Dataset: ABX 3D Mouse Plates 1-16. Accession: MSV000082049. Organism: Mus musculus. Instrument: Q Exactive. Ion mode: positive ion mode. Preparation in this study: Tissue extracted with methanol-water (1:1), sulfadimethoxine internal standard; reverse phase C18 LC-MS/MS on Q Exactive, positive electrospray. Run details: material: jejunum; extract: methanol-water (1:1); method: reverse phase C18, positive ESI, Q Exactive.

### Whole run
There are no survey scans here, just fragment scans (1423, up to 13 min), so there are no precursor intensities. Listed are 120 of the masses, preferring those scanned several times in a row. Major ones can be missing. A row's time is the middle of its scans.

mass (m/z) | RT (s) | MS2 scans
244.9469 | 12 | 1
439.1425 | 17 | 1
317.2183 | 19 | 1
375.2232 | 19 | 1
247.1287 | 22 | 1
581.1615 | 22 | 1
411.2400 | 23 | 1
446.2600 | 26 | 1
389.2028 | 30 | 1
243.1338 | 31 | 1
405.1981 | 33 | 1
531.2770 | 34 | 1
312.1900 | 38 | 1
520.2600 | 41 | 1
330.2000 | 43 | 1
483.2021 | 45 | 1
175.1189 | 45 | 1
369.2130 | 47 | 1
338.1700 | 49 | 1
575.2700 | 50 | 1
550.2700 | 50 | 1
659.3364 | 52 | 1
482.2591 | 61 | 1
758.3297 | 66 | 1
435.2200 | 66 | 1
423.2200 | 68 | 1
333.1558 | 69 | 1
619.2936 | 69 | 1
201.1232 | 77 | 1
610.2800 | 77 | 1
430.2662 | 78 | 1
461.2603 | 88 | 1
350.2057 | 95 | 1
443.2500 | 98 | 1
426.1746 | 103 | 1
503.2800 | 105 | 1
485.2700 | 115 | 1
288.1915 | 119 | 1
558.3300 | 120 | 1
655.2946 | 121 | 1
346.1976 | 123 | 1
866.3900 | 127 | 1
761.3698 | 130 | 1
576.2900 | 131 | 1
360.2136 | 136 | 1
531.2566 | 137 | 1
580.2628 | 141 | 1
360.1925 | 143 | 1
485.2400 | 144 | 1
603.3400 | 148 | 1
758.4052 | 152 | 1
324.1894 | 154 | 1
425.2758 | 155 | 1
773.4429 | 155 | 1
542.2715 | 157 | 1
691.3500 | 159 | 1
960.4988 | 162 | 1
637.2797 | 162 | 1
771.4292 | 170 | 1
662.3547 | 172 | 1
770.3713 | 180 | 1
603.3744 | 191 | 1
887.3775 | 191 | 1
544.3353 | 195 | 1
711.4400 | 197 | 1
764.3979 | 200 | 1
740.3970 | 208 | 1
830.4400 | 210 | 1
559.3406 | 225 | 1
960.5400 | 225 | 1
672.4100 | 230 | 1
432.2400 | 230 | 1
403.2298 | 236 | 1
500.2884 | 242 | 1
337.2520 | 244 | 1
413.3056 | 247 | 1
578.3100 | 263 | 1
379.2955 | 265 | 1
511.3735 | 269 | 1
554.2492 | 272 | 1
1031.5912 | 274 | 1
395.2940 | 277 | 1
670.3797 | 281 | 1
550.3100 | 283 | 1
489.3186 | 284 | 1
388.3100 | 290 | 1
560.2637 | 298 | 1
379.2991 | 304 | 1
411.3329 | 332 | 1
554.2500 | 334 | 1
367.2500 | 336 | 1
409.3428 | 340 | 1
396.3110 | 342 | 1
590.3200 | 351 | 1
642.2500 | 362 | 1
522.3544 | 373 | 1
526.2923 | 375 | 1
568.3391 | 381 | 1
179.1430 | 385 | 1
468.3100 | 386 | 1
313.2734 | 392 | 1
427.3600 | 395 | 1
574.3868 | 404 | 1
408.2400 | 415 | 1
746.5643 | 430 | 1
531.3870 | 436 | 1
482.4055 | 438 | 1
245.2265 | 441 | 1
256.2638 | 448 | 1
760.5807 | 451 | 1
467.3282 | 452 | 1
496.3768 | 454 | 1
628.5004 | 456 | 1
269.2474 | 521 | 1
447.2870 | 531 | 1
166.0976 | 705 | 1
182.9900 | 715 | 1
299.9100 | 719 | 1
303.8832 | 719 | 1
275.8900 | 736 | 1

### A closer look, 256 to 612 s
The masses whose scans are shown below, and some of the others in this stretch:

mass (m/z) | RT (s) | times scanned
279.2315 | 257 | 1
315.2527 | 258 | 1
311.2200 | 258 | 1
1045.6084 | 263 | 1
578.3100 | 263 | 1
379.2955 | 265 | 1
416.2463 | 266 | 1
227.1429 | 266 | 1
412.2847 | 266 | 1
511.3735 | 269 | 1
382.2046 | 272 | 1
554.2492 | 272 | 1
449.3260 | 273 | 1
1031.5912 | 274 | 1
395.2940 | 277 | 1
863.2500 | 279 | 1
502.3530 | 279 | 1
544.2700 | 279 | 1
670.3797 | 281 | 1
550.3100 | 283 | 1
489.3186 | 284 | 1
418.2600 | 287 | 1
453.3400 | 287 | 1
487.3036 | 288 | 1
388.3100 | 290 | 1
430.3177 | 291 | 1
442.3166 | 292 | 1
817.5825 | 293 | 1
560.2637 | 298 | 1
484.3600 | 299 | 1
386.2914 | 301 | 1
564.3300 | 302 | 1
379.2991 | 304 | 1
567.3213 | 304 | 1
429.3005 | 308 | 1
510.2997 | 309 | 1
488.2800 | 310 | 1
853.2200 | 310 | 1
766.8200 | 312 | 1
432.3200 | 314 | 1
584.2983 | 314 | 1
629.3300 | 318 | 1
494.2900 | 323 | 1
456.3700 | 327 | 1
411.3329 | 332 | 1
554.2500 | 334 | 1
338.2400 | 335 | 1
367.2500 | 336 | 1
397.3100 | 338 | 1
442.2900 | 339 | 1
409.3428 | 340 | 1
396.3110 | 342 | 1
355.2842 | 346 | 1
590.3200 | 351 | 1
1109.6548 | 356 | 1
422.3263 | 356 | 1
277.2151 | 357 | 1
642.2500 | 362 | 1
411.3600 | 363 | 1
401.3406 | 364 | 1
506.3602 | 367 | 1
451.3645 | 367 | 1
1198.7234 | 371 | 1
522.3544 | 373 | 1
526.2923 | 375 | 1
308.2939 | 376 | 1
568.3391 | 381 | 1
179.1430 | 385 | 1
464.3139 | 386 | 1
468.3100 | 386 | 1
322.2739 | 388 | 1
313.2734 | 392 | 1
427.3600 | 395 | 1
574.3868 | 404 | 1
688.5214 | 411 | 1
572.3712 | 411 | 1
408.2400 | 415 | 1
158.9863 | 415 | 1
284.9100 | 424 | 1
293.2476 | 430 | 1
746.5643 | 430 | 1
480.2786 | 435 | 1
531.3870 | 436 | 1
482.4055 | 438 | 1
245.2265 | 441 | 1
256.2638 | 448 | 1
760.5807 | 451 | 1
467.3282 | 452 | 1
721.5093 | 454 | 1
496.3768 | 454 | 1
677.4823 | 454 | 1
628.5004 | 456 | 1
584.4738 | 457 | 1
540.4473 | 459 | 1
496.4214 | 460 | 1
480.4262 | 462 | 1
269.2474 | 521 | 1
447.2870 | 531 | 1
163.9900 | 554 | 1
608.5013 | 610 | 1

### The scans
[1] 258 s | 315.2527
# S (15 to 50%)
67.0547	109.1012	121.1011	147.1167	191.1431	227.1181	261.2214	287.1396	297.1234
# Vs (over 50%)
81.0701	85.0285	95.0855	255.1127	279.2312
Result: The ion is C18H35O4+.
Fragment ions:
- m/z 67.0547 C5H7+
- m/z 81.0701 C6H9+
- m/z 85.0285 C4H5O2+
- m/z 95.0855 C7H11+
- m/z 109.1012 C8H13+
- m/z 121.1011 C9H13+
- m/z 147.1167 C11H15+
- m/z 261.2214 C18H29O+ loss of 3 H2O
- m/z 279.2312 C18H31O2+ loss of 2 H2O

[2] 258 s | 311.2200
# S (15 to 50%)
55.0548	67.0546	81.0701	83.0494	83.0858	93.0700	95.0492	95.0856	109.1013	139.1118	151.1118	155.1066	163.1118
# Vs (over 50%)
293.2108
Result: Level 3: related to FA 18:3;O, with +O (+15.9949 Da). (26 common, 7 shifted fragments) Ion C18H31O4+, neutral C18H30O4. Treat the relationship as a lead only.
Fragment ions:
- m/z 55.0548 C4H7+
- m/z 67.0546 C5H7+
- m/z 81.0701 C6H9+
- m/z 83.0494 C5H7O+
- m/z 83.0858 C6H11+
- m/z 93.0700 C7H9+
- m/z 95.0492 C6H7O+
- m/z 95.0856 C7H11+
- m/z 109.1013 C8H13+
- m/z 139.1118 C9H15O+
- m/z 151.1118 C10H15O+
- m/z 163.1118 C11H15O+
- m/z 293.2108 C18H29O3+ loss of H2O

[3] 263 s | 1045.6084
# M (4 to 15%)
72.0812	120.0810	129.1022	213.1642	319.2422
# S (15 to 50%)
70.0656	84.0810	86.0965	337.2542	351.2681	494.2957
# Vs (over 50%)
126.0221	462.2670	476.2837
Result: Low-mass fragments fit 120.0810 C8H10N+, 86.0965 C5H12N+, 84.0810 C5H10N+, 72.0812 C4H10N+, 70.0656 C4H8N+. Possible markers: 86.0965 (leucine or isoleucine immonium), 84.0810 (lysine or pipecolate immonium), 70.0656 (proline immonium).

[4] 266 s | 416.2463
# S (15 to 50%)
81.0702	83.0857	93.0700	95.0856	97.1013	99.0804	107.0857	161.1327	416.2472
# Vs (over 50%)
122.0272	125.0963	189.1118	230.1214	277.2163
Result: Best ion formula, uncertain: C21H38NO5S+.
Ranked candidates for C21H37NO5S [M+H]+:
- CCCCCC=CC(CC(=O)CCCCCCCC(=O)O)SCC(N)C(=O)O (in silico) (0.15)
- not listed (0.85)
Fragment ions:
- m/z 81.0702 C6H9+
- m/z 83.0857 C6H11+
- m/z 93.0700 C7H9+
- m/z 95.0856 C7H11+
- m/z 97.1013 C7H13+
- m/z 99.0804 C6H11O+
- m/z 107.0857 C8H11+
- m/z 122.0272 C3H8NO2S+
- m/z 125.0963 C8H13O+
- m/z 161.1327 C12H17+
- m/z 189.1118 C9H17O4+
- m/z 230.1214 C11H20NO2S+
- m/z 277.2163 C18H29O2+
- m/z 416.2472 precursor

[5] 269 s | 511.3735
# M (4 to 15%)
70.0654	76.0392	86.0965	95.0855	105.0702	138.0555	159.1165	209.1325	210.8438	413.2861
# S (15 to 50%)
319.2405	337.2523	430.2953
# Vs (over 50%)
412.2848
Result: Low-mass fragments fit 159.1165 C12H15+, 138.0555 C7H8NO2+, 105.0702 C8H9+, 95.0855 C7H11+, 86.0965 C5H12N+, 76.0392 C2H6NO2+, 70.0654 C4H8N+.

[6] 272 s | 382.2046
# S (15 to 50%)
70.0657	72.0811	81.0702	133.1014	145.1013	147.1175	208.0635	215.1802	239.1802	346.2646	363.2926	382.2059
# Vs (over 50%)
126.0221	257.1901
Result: The ion is C20H32NO4S+. Class: Fatty Acyls.
Fragment ions:
- m/z 70.0657 C4H8N+
- m/z 72.0811 C4H10N+
- m/z 81.0702 C6H9+
- m/z 126.0221 C2H8NO3S+
- m/z 133.1014 C10H13+
- m/z 145.1013 C11H13+
- m/z 147.1175 C11H15+
- m/z 208.0635 C7H14NO4S+
- m/z 215.1802 C16H23+
- m/z 239.1802 C18H23+
- m/z 257.1901 C18H25O+
- m/z 382.2059 precursor

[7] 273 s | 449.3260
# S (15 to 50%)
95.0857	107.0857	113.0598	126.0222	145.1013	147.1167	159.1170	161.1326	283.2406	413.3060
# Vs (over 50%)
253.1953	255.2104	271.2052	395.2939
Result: The ion is C27H45O5+. Class: Steroids and steroid derivatives.
Ranked candidates:
- CC(CCC(O)C(C)C1C(O)CC2C3C(O)CC4CC(O)CCC4(C)C3CCC21C)C(=O)O as [M+H-H2O]+ (0.17)
- CC(CCC(O)C(C)C1CCC2C3C(O)CC4CC(O)CCC4(C)C3CC(O)C12C)C(=O)O as [M+H-H2O]+ (0.09)
- CC1CCC(C(C)C2CCC3C4C(O)CC5CC(O)CCC5(C)C4CC(O)C23C)OC1=O as [M+H]+ (0.03)
- CC(CCC(O)C(C)C(=O)O)C1C(O)CC2C3C(O)CC4CC(O)CCC4(C)C3CCC21C as [M+H-H2O]+ (0.03)
- not listed (0.68)
Fragment ions:
- m/z 95.0857 C7H11+
- m/z 107.0857 C8H11+
- m/z 113.0598 C6H9O2+
- m/z 145.1013 C11H13+
- m/z 147.1167 C11H15+
- m/z 159.1170 C12H15+
- m/z 161.1326 C12H17+
- m/z 255.2104 C19H27+
- m/z 271.2052 C19H27O+
- m/z 395.2939 C27H39O2+ loss of 3 H2O
- m/z 413.3060 C27H41O3+ loss of 2 H2O

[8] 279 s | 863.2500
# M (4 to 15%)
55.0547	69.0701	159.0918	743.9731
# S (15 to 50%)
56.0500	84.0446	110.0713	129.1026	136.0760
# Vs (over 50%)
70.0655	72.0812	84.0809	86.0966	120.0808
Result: Low-mass fragments fit 159.0918 C10H11N2+, 136.0760 C8H10NO+, 120.0808 C8H10N+, 110.0713 C5H8N3+, 86.0966 C5H12N+, 84.0809 C5H10N+, 84.0446 C4H6NO+, 72.0812 C4H10N+, 70.0655 C4H8N+, 69.0701 C5H9+, 56.0500 C3H6N+, 55.0547 C4H7+. Possible markers: 136.0760 (tyrosine immonium), 120.0808 (phenylalanine immonium), 110.0713 (histidine immonium).

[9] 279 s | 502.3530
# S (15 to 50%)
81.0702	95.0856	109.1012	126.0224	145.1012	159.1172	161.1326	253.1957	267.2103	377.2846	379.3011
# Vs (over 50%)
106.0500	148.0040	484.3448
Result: The ion is C30H48NO5+. Class: Steroids and steroid derivatives.
Fragment ions:
- m/z 81.0702 C6H9+
- m/z 95.0856 C7H11+
- m/z 106.0500 C3H8NO3+
- m/z 109.1012 C8H13+
- m/z 145.1012 C11H13+
- m/z 159.1172 C12H15+
- m/z 161.1326 C12H17+
- m/z 253.1957 C19H25+
- m/z 267.2103 C20H27+
- m/z 377.2846 C27H37O+
- m/z 379.3011 C27H39O+
- m/z 484.3448 C30H46NO4+ loss of H2O

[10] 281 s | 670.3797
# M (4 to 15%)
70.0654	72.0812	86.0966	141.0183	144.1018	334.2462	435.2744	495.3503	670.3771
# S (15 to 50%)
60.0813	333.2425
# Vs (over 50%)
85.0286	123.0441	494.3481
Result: C34H56NO12+; most likely C34H55NO12 as [M+H]+. No structure assigned. Class: Fatty Acyls.
Ranked candidates for C34H55NO12 [M+H]+:
- C[N+](C)(C)CC(CC(=O)[O-])OC(=O)CCCCCCCCCCCCCCc1cc(O)cc(OC2OC(C(=O)O)C(O)C(O)C2O)c1 (in silico) (0.22)
- not listed (0.78)
Fragment ions:
- m/z 60.0813 C3H10N+
- m/z 70.0654 C4H8N+
- m/z 72.0812 C4H10N+
- m/z 85.0286 C4H5O2+
- m/z 86.0966 C5H12N+
- m/z 123.0441 C7H7O2+
- m/z 141.0183 C6H5O4+
- m/z 144.1018 C7H14NO2+
- m/z 333.2425 C21H33O3+
- m/z 435.2744 C25H39O6+
- m/z 494.3481 C28H48NO6+
- m/z 670.3771 precursor

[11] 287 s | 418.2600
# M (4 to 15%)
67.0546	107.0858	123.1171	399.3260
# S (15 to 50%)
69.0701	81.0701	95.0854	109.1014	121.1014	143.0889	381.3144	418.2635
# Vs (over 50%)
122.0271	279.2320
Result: C21H40NO5S+; most likely C21H39NO5S as [M+H]+. No structure assigned.
Ranked candidates for C21H39NO5S [M+H]+:
- CCCCCCCC(CC(=O)CCCCCCCC(=O)O)SCC(N)C(=O)O (in silico) (0.12)
- CCCCCCCCCCCCC=CC(SCC(N)C(=O)O)C(O)CC(=O)O (0.04)
- not listed (0.84)
Fragment ions:
- m/z 67.0546 C5H7+
- m/z 69.0701 C5H9+
- m/z 81.0701 C6H9+
- m/z 95.0854 C7H11+
- m/z 107.0858 C8H11+
- m/z 109.1014 C8H13+
- m/z 121.1014 C9H13+
- m/z 122.0271 C3H8NO2S+
- m/z 123.1171 C9H15+
- m/z 143.0889 C8H15S+
- m/z 279.2320 C18H31O2+
- m/z 418.2635 precursor

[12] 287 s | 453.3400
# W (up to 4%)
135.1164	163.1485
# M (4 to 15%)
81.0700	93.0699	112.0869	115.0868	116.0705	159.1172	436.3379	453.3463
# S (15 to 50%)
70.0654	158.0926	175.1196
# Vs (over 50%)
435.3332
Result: Low-mass fragments fit 159.1172 C12H15+, 158.0926 C6H12N3O2+, 116.0705 C5H10NO2+, 115.0868 C5H11N2O+, 112.0869 C5H10N3+, 81.0700 C6H9+, 70.0654 C4H8N+. Possible markers: 70.0654 (proline immonium).

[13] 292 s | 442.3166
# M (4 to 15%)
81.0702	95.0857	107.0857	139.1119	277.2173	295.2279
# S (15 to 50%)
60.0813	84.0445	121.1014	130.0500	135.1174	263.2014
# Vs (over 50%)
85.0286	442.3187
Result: CAR 17:2;O2, C24H43NO6, [M+H]+; acylcarnitine by its class-specific fragments. Only the carbons, unsaturation and extra oxygens of the chain are known.
Fragment ions:
- m/z 60.0813 C3H10N+
- m/z 81.0702 C6H9+
- m/z 84.0445 C4H6NO+
- m/z 85.0286 C4H5O2+
- m/z 95.0857 C7H11+
- m/z 107.0857 C8H11+
- m/z 121.1014 C9H13+
- m/z 130.0500 C5H8NO3+
- m/z 135.1174 C10H15+
- m/z 139.1119 C9H15O+
- m/z 263.2014 C17H27O2+
- m/z 277.2173 C18H29O2+
- m/z 295.2279 C18H31O3+
- m/z 442.3187 precursor

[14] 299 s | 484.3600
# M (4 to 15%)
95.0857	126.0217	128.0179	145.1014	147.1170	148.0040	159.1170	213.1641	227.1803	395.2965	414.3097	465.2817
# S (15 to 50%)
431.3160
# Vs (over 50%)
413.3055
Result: C27H50NO6+; most likely C27H46O6 as [M+NH4]+. No structure assigned. Class: Steroids and steroid derivatives.
Ranked candidates for C27H46O6 [M+NH4]+:
- CC(CCC(O)C(C)C(=O)O)C1CCC2C3C(O)CC4CC(O)CCC4(C)C3CC(O)C12C (0.13)
- CC(CCCC(C)(O)C(=O)O)C1CCC2C3C(O)CC4CC(O)CCC4(C)C3CC(O)C12C (0.11)
- CC(CCC(O)C(C)C(=O)O)C1C(O)CC2C3C(O)CC4CC(O)CCC4(C)C3CCC21C (0.03)
- not listed (0.73)
Fragment ions:
- m/z 95.0857 C7H11+
- m/z 145.1014 C11H13+
- m/z 147.1170 C11H15+
- m/z 159.1170 C12H15+
- m/z 213.1641 C16H21+
- m/z 227.1803 C17H23+
- m/z 395.2965 C27H39O2+
- m/z 413.3055 C27H41O3+
- m/z 431.3160 C27H43O4+ loss of 2 H2O + NH3

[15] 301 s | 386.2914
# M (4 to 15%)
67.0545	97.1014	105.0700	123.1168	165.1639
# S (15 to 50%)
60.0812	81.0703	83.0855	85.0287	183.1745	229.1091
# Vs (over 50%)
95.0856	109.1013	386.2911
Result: The ion is C21H40NO5+.
Fragment ions:
- m/z 60.0812 C3H10N+
- m/z 67.0545 C5H7+
- m/z 81.0703 C6H9+
- m/z 83.0855 C6H11+
- m/z 85.0287 C4H5O2+
- m/z 95.0856 C7H11+
- m/z 97.1014 C7H13+
- m/z 105.0700 C8H9+
- m/z 109.1013 C8H13+
- m/z 123.1168 C9H15+
- m/z 165.1639 C12H21+
- m/z 183.1745 C12H23O+
- m/z 386.2911 precursor

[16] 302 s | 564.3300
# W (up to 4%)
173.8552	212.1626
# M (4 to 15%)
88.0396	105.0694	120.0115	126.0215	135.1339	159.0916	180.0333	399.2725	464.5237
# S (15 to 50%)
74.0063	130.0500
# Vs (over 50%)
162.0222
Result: Low-mass fragments fit 130.0500 C5H8NO3+, 88.0396 C3H6NO2+.

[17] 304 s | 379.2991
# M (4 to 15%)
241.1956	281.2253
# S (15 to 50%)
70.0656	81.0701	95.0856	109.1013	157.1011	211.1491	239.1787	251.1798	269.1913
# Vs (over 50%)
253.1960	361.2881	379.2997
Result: Level 4: C27H39O+.
Fragment ions:
- m/z 81.0701 C6H9+
- m/z 95.0856 C7H11+
- m/z 109.1013 C8H13+
- m/z 157.1011 C12H13+
- m/z 211.1491 C16H19+
- m/z 239.1787 C18H23+
- m/z 241.1956 C18H25+
- m/z 251.1798 C19H23+
- m/z 253.1960 C19H25+
- m/z 269.1913 C19H25O+
- m/z 361.2881 C27H37+ loss of H2O
- m/z 379.2997 precursor

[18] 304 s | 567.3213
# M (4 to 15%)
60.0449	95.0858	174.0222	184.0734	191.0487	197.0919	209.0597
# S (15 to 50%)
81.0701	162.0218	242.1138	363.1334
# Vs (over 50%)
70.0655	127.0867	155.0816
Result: C28H47N4O6S+; most likely C28H46N4O6S as [M+H]+. No structure assigned. Class: Polypeptides.
Ranked candidates for C28H46N4O6S [M+H]+:
- CC(C)=CCCC(C)=CCCC(C)=CCSCC(NC(=O)C(CO)NC(=O)C1CCCN1C(=O)CN)C(=O)O (in silico) (0.18)
- not listed (0.82)
Fragment ions:
- m/z 60.0449 C2H6NO+
- m/z 70.0655 C4H8N+
- m/z 81.0701 C6H9+
- m/z 95.0858 C7H11+
- m/z 127.0867 C6H11N2O+
- m/z 155.0816 C7H11N2O2+
- m/z 162.0218 C5H8NO3S+
- m/z 174.0222 C6H8NO3S+
- m/z 197.0919 C9H13N2O3+
- m/z 242.1138 C10H16N3O4+
- m/z 363.1334 C13H23N4O6S+

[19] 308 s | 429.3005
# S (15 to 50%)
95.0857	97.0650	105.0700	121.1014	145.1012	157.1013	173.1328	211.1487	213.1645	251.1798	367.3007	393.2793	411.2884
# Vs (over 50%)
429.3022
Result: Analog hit: Gitoxigenin | CC12CCC(O)CC1CCC1C2CCC2(C)C(C3=CC(=O)OC3)C(O)CC12O | [M+H-H2O]+ | delta +56.0626 | +C4H8. 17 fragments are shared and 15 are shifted. Ion formula C27H41O4+. The link is tentative.
Fragment ions:
- m/z 95.0857 C7H11+
- m/z 105.0700 C8H9+
- m/z 121.1014 C9H13+
- m/z 145.1012 C11H13+
- m/z 157.1013 C12H13+
- m/z 173.1328 C13H17+
- m/z 211.1487 C16H19+
- m/z 213.1645 C16H21+
- m/z 251.1798 C19H23+
- m/z 393.2793 C27H37O2+ loss of 2 H2O
- m/z 411.2884 C27H39O3+ loss of H2O
- m/z 429.3022 precursor

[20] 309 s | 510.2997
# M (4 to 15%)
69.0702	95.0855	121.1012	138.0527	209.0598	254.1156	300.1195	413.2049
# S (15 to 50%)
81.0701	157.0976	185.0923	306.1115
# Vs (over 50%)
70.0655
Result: Low-mass fragments fit 157.0976 C7H13N2O2+, 95.0855 C7H11+, 81.0701 C6H9+, 70.0655 C4H8N+, 69.0702 C5H9+. Possible markers: 70.0655 (proline immonium). Candidate ion formulas, none certain: C26H44N3O5S+, score 0.34.

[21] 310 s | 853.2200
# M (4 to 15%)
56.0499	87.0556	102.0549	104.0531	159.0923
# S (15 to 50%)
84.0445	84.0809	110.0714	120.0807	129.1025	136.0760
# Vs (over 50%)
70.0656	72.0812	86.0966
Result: Low-mass fragments fit 159.0923 C10H11N2+, 136.0760 C8H10NO+, 120.0807 C8H10N+, 110.0714 C5H8N3+, 102.0549 C4H8NO2+, 87.0556 C3H7N2O+, 86.0966 C5H12N+, 84.0809 C5H10N+, 84.0445 C4H6NO+, 72.0812 C4H10N+, 70.0656 C4H8N+, 56.0499 C3H6N+. Possible markers: 136.0760 (tyrosine immonium), 120.0807 (phenylalanine immonium), 110.0714 (histidine immonium).

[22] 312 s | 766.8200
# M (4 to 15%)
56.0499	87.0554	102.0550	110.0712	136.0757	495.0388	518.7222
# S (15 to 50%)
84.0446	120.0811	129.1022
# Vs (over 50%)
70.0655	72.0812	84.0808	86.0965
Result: Low-mass fragments fit 136.0757 C8H10NO+, 120.0811 C8H10N+, 110.0712 C5H8N3+, 102.0550 C4H8NO2+, 87.0554 C3H7N2O+, 86.0965 C5H12N+, 84.0808 C5H10N+, 84.0446 C4H6NO+, 72.0812 C4H10N+, 70.0655 C4H8N+, 56.0499 C3H6N+. Possible markers: 120.0811 (phenylalanine immonium), 86.0965 (leucine or isoleucine immonium), 84.0808 (lysine or pipecolate immonium).

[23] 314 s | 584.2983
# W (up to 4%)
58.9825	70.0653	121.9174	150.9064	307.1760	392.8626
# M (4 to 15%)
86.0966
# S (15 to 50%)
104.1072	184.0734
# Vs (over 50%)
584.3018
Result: Low-mass fragments fit 104.1072 C5H14NO+, 86.0966 C5H12N+, 70.0653 C4H8N+. Possible markers: 104.1072 (choline), 70.0653 (proline immonium). Candidate ion formulas, none certain: C29H47NO9P+, score 0.48.

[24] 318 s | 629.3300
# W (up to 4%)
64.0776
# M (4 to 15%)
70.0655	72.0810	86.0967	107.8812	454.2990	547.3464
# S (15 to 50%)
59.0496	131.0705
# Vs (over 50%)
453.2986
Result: C33H50NaO10+; most likely C33H50O10 as [M+Na]+. No structure assigned.
Ranked candidates for C33H50O10 [M+Na]+:
- C=C1CCC(O)CC1=CC=C1CCCC2(C)C1CCC2C(C)CC(OC1OC(C(=O)O)C(O)C(O)C1O)C(=O)C(C)(C)O (0.18)
- not listed (0.82)
Fragment ions:
- m/z 59.0496 C3H7O+
- m/z 131.0705 C6H11O3+
- m/z 453.2986 C27H42NaO4+

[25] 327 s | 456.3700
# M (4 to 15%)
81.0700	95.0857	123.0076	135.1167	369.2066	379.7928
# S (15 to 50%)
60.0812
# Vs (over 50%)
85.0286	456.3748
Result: Lipid: CAR 19:1;O (C26H49NO5, [M+H]+). The places of the oxygens and of any double bond are not determined.
Fragment ions:
- m/z 60.0812 C3H10N+
- m/z 81.0700 C6H9+
- m/z 85.0286 C4H5O2+
- m/z 95.0857 C7H11+
- m/z 135.1167 C10H15+

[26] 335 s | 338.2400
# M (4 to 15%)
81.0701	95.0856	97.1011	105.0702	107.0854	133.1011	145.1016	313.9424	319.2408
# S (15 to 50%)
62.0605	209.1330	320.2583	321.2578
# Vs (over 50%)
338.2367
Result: Low-mass fragments fit 133.1011 C10H13+, 107.0854 C8H11+, 105.0702 C8H9+, 97.1011 C7H13+, 95.0856 C7H11+, 81.0701 C6H9+, 62.0605 C2H8NO+.

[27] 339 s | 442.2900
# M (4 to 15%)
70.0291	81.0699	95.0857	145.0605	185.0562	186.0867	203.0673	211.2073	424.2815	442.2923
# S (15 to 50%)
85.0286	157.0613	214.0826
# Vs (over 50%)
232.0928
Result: Low-mass fragments fit 157.0613 C6H9N2O3+, 145.0605 C5H9N2O3+, 95.0857 C7H11+, 85.0286 C4H5O2+, 81.0699 C6H9+, 70.0291 C3H4NO+.

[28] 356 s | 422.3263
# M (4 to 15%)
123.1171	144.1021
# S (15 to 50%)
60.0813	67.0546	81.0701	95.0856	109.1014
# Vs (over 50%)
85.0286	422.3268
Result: acylcarnitine; CAR 18:3; C25H43NO4; [M+H]+.
Fragment ions:
- m/z 60.0813 C3H10N+
- m/z 67.0546 C5H7+
- m/z 81.0701 C6H9+
- m/z 85.0286 C4H5O2+
- m/z 95.0856 C7H11+
- m/z 109.1014 C8H13+
- m/z 123.1171 C9H15+
- m/z 144.1021 C7H14NO2+
- m/z 422.3268 precursor

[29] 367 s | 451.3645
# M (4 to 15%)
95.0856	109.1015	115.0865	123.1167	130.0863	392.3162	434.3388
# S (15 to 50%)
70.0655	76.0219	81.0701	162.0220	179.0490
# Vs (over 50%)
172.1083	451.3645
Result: C25H47N4O3+; most likely C25H46N4O3 as [M+H]+. No structure assigned.
Fragment ions:
- m/z 70.0655 C4H8N+
- m/z 81.0701 C6H9+
- m/z 95.0856 C7H11+
- m/z 109.1015 C8H13+
- m/z 115.0865 C5H11N2O+
- m/z 123.1167 C9H15+
- m/z 130.0863 C6H12NO2+
- m/z 172.1083 C7H14N3O2+
- m/z 179.0490 C13H7O+
- m/z 392.3162 C24H42NO3+ loss of CH5N3
- m/z 434.3388 C25H44N3O3+ loss of NH3
- m/z 451.3645 precursor

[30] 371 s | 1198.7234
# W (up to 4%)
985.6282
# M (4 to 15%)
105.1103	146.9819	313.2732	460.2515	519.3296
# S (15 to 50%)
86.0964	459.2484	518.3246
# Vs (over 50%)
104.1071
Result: Low-mass fragments fit 104.1071 C5H14NO+, 86.0964 C5H12N+. Possible markers: 104.1071 (choline), 86.0964 (leucine or isoleucine immonium).

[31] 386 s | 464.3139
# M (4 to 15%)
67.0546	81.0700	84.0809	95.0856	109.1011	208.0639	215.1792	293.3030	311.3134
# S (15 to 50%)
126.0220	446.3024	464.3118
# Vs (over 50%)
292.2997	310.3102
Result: [M+H]+ of C23H46NO6P. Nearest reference: LPE O-18:2; the fit is partial. Compound class: ether lysophosphatidylethanolamine.
Fragment ions:
- m/z 81.0700 C6H9+
- m/z 84.0809 C5H10N+
- m/z 95.0856 C7H11+
- m/z 109.1011 C8H13+
- m/z 292.2997 C20H38N+
- m/z 310.3102 C20H40NO+
- m/z 446.3024 C23H45NO5P+ loss of H2O
- m/z 464.3118 precursor

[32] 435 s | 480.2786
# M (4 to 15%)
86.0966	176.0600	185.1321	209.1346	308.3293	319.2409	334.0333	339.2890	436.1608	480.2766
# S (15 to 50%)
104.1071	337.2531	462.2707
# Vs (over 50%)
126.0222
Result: [M+H-2H2O]+ of C26H45NO7S; a weak lead is taurohyocholic acid, CC(CCC(=O)NCCS(=O)(=O)O)C1CCC2C3C(O)C(O)C4CC(O)CCC4(C)C3CCC12C or something close to it. Class: Steroids and steroid derivatives.
Ranked candidates for C26H45NO7S [M+H-2H2O]+:
- taurohyocholic acid, CC(CCC(=O)NCCS(=O)(=O)O)C1CCC2C3C(O)C(O)C4CC(O)CCC4(C)C3CCC12C (0.11)
- Taurocholic acid, CC(CCC(=O)NCCS(=O)(=O)O)C1CCC2C3C(O)CC4CC(O)CCC4(C)C3CC(O)C12C (0.03)
- not listed (0.86)
Fragment ions:
- m/z 86.0966 C5H12N+
- m/z 104.1071 C5H14NO+
- m/z 126.0222 C2H8NO3S+
- m/z 185.1321 C14H17+
- m/z 337.2531 C24H33O+
- m/z 339.2890 C21H39O3+
- m/z 480.2766 precursor

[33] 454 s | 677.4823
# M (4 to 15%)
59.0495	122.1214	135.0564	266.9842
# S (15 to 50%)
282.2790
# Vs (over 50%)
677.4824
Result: The ion is C34H70NaO11+. This ion alone may not settle the call.

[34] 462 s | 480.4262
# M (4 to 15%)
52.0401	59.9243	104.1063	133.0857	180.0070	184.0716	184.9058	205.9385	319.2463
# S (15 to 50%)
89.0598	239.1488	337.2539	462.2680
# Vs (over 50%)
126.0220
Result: Best ion formula, uncertain: C26H58NO6+. Much of the strong signal is not assigned to this ion.

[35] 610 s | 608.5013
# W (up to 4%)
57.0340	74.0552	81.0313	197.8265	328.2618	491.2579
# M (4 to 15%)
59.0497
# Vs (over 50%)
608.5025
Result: C38H67NNaO3+; most likely C38H67NO3 as [M+Na]+. No structure assigned. Class: Fatty Acyls. This ion alone may not settle the call.
Fragment ions:
- m/z 57.0340 C3H5O+
- m/z 59.0497 C3H7O+
- m/z 81.0313 C3H6NaO+
- m/z 328.2618 C20H35NNaO+
- m/z 608.5025 precursor

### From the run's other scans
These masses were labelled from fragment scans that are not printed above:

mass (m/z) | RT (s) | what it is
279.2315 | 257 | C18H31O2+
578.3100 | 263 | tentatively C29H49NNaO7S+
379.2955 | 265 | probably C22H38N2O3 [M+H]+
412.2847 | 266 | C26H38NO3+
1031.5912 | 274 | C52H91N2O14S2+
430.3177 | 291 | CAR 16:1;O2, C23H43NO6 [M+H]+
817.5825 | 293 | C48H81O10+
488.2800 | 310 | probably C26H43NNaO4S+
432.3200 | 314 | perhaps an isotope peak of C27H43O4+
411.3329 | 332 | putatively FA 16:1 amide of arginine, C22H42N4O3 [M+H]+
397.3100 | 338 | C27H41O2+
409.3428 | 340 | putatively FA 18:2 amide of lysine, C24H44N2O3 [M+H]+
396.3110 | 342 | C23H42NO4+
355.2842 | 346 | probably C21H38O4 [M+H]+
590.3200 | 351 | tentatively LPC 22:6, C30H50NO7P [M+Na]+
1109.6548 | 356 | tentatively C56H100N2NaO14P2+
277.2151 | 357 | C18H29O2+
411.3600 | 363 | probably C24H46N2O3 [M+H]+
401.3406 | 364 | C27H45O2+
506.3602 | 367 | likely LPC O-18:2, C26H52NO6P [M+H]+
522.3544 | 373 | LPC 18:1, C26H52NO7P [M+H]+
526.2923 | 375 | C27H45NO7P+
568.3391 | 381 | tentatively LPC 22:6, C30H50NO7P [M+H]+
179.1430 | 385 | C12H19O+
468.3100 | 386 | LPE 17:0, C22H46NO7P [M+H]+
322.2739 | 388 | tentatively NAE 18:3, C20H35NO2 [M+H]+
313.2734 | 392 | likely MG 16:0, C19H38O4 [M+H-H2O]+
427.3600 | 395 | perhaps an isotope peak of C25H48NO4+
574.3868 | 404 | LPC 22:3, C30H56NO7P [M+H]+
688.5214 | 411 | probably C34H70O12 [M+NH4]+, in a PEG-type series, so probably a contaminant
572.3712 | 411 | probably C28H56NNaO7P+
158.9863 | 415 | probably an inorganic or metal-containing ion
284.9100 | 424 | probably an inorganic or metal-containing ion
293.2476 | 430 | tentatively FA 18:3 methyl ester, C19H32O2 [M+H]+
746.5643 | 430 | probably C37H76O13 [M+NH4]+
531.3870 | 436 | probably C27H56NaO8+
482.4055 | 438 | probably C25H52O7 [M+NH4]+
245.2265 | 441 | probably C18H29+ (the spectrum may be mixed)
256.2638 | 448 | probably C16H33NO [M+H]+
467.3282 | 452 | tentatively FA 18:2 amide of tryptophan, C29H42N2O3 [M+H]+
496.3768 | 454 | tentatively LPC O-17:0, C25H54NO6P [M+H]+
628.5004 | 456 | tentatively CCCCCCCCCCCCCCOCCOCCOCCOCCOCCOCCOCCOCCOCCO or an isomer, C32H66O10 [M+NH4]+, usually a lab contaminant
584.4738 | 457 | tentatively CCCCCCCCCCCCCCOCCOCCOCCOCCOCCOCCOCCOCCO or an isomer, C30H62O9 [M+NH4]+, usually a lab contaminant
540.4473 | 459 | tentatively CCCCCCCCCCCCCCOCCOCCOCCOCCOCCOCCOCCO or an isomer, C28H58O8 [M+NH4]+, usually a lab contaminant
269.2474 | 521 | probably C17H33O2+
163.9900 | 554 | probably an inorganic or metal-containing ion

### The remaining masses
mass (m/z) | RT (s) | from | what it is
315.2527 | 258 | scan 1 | C18H35O4+
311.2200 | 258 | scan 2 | C18H31O4+
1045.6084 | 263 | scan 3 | not assigned
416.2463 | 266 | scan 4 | tentatively C21H38NO5S+
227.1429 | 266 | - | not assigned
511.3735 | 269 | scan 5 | not assigned
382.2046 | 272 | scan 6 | C20H32NO4S+
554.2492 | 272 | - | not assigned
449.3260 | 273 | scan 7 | C27H45O5+
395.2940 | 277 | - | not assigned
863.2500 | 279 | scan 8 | not assigned
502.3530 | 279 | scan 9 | C30H48NO5+
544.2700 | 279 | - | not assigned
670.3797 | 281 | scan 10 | probably C34H55NO12 [M+H]+
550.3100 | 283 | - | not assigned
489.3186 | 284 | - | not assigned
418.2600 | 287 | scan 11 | probably C21H39NO5S [M+H]+
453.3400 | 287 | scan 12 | not assigned
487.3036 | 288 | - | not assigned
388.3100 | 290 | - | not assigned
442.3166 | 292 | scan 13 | CAR 17:2;O2, C24H43NO6 [M+H]+
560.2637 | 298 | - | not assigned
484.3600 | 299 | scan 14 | probably C27H46O6 [M+NH4]+
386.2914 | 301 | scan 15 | C21H40NO5+
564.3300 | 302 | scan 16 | not assigned
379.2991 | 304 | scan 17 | C27H39O+
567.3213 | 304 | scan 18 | probably C28H46N4O6S [M+H]+
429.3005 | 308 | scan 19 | C27H41O4+
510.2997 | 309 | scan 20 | not assigned
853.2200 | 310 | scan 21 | not assigned
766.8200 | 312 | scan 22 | not assigned
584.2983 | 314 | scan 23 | not assigned
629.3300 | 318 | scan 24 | probably C33H50O10 [M+Na]+
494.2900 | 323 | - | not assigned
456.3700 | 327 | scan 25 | CAR 19:1;O, C26H49NO5 [M+H]+
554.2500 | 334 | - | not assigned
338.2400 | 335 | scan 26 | not assigned
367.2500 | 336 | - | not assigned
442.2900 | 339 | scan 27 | not assigned
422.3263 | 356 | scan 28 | CAR 18:3, C25H43NO4 [M+H]+
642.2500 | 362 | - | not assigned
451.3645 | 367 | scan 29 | probably C25H46N4O3 [M+H]+
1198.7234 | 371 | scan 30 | not assigned
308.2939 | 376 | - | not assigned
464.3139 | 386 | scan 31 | tentatively LPE O-18:2 or an isomer, C23H46NO6P [M+H]+
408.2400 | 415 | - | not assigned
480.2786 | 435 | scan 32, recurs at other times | tentatively taurohyocholic acid or an isomer, C26H45NO7S [M+H-2H2O]+ (perhaps background, or a peak's tail)
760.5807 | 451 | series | probably a PEG-type polymer or detergent, one of a series 44.026 Da apart in neutral mass
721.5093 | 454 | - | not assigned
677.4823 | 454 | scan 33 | probably C34H70NaO11+
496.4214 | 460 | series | probably a PEG-type polymer or detergent, one of a series 44.026 Da apart in neutral mass
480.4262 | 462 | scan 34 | tentatively C26H58NO6+ (the spectrum may be mixed)
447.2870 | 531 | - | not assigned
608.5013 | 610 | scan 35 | probably C38H67NO3 [M+Na]+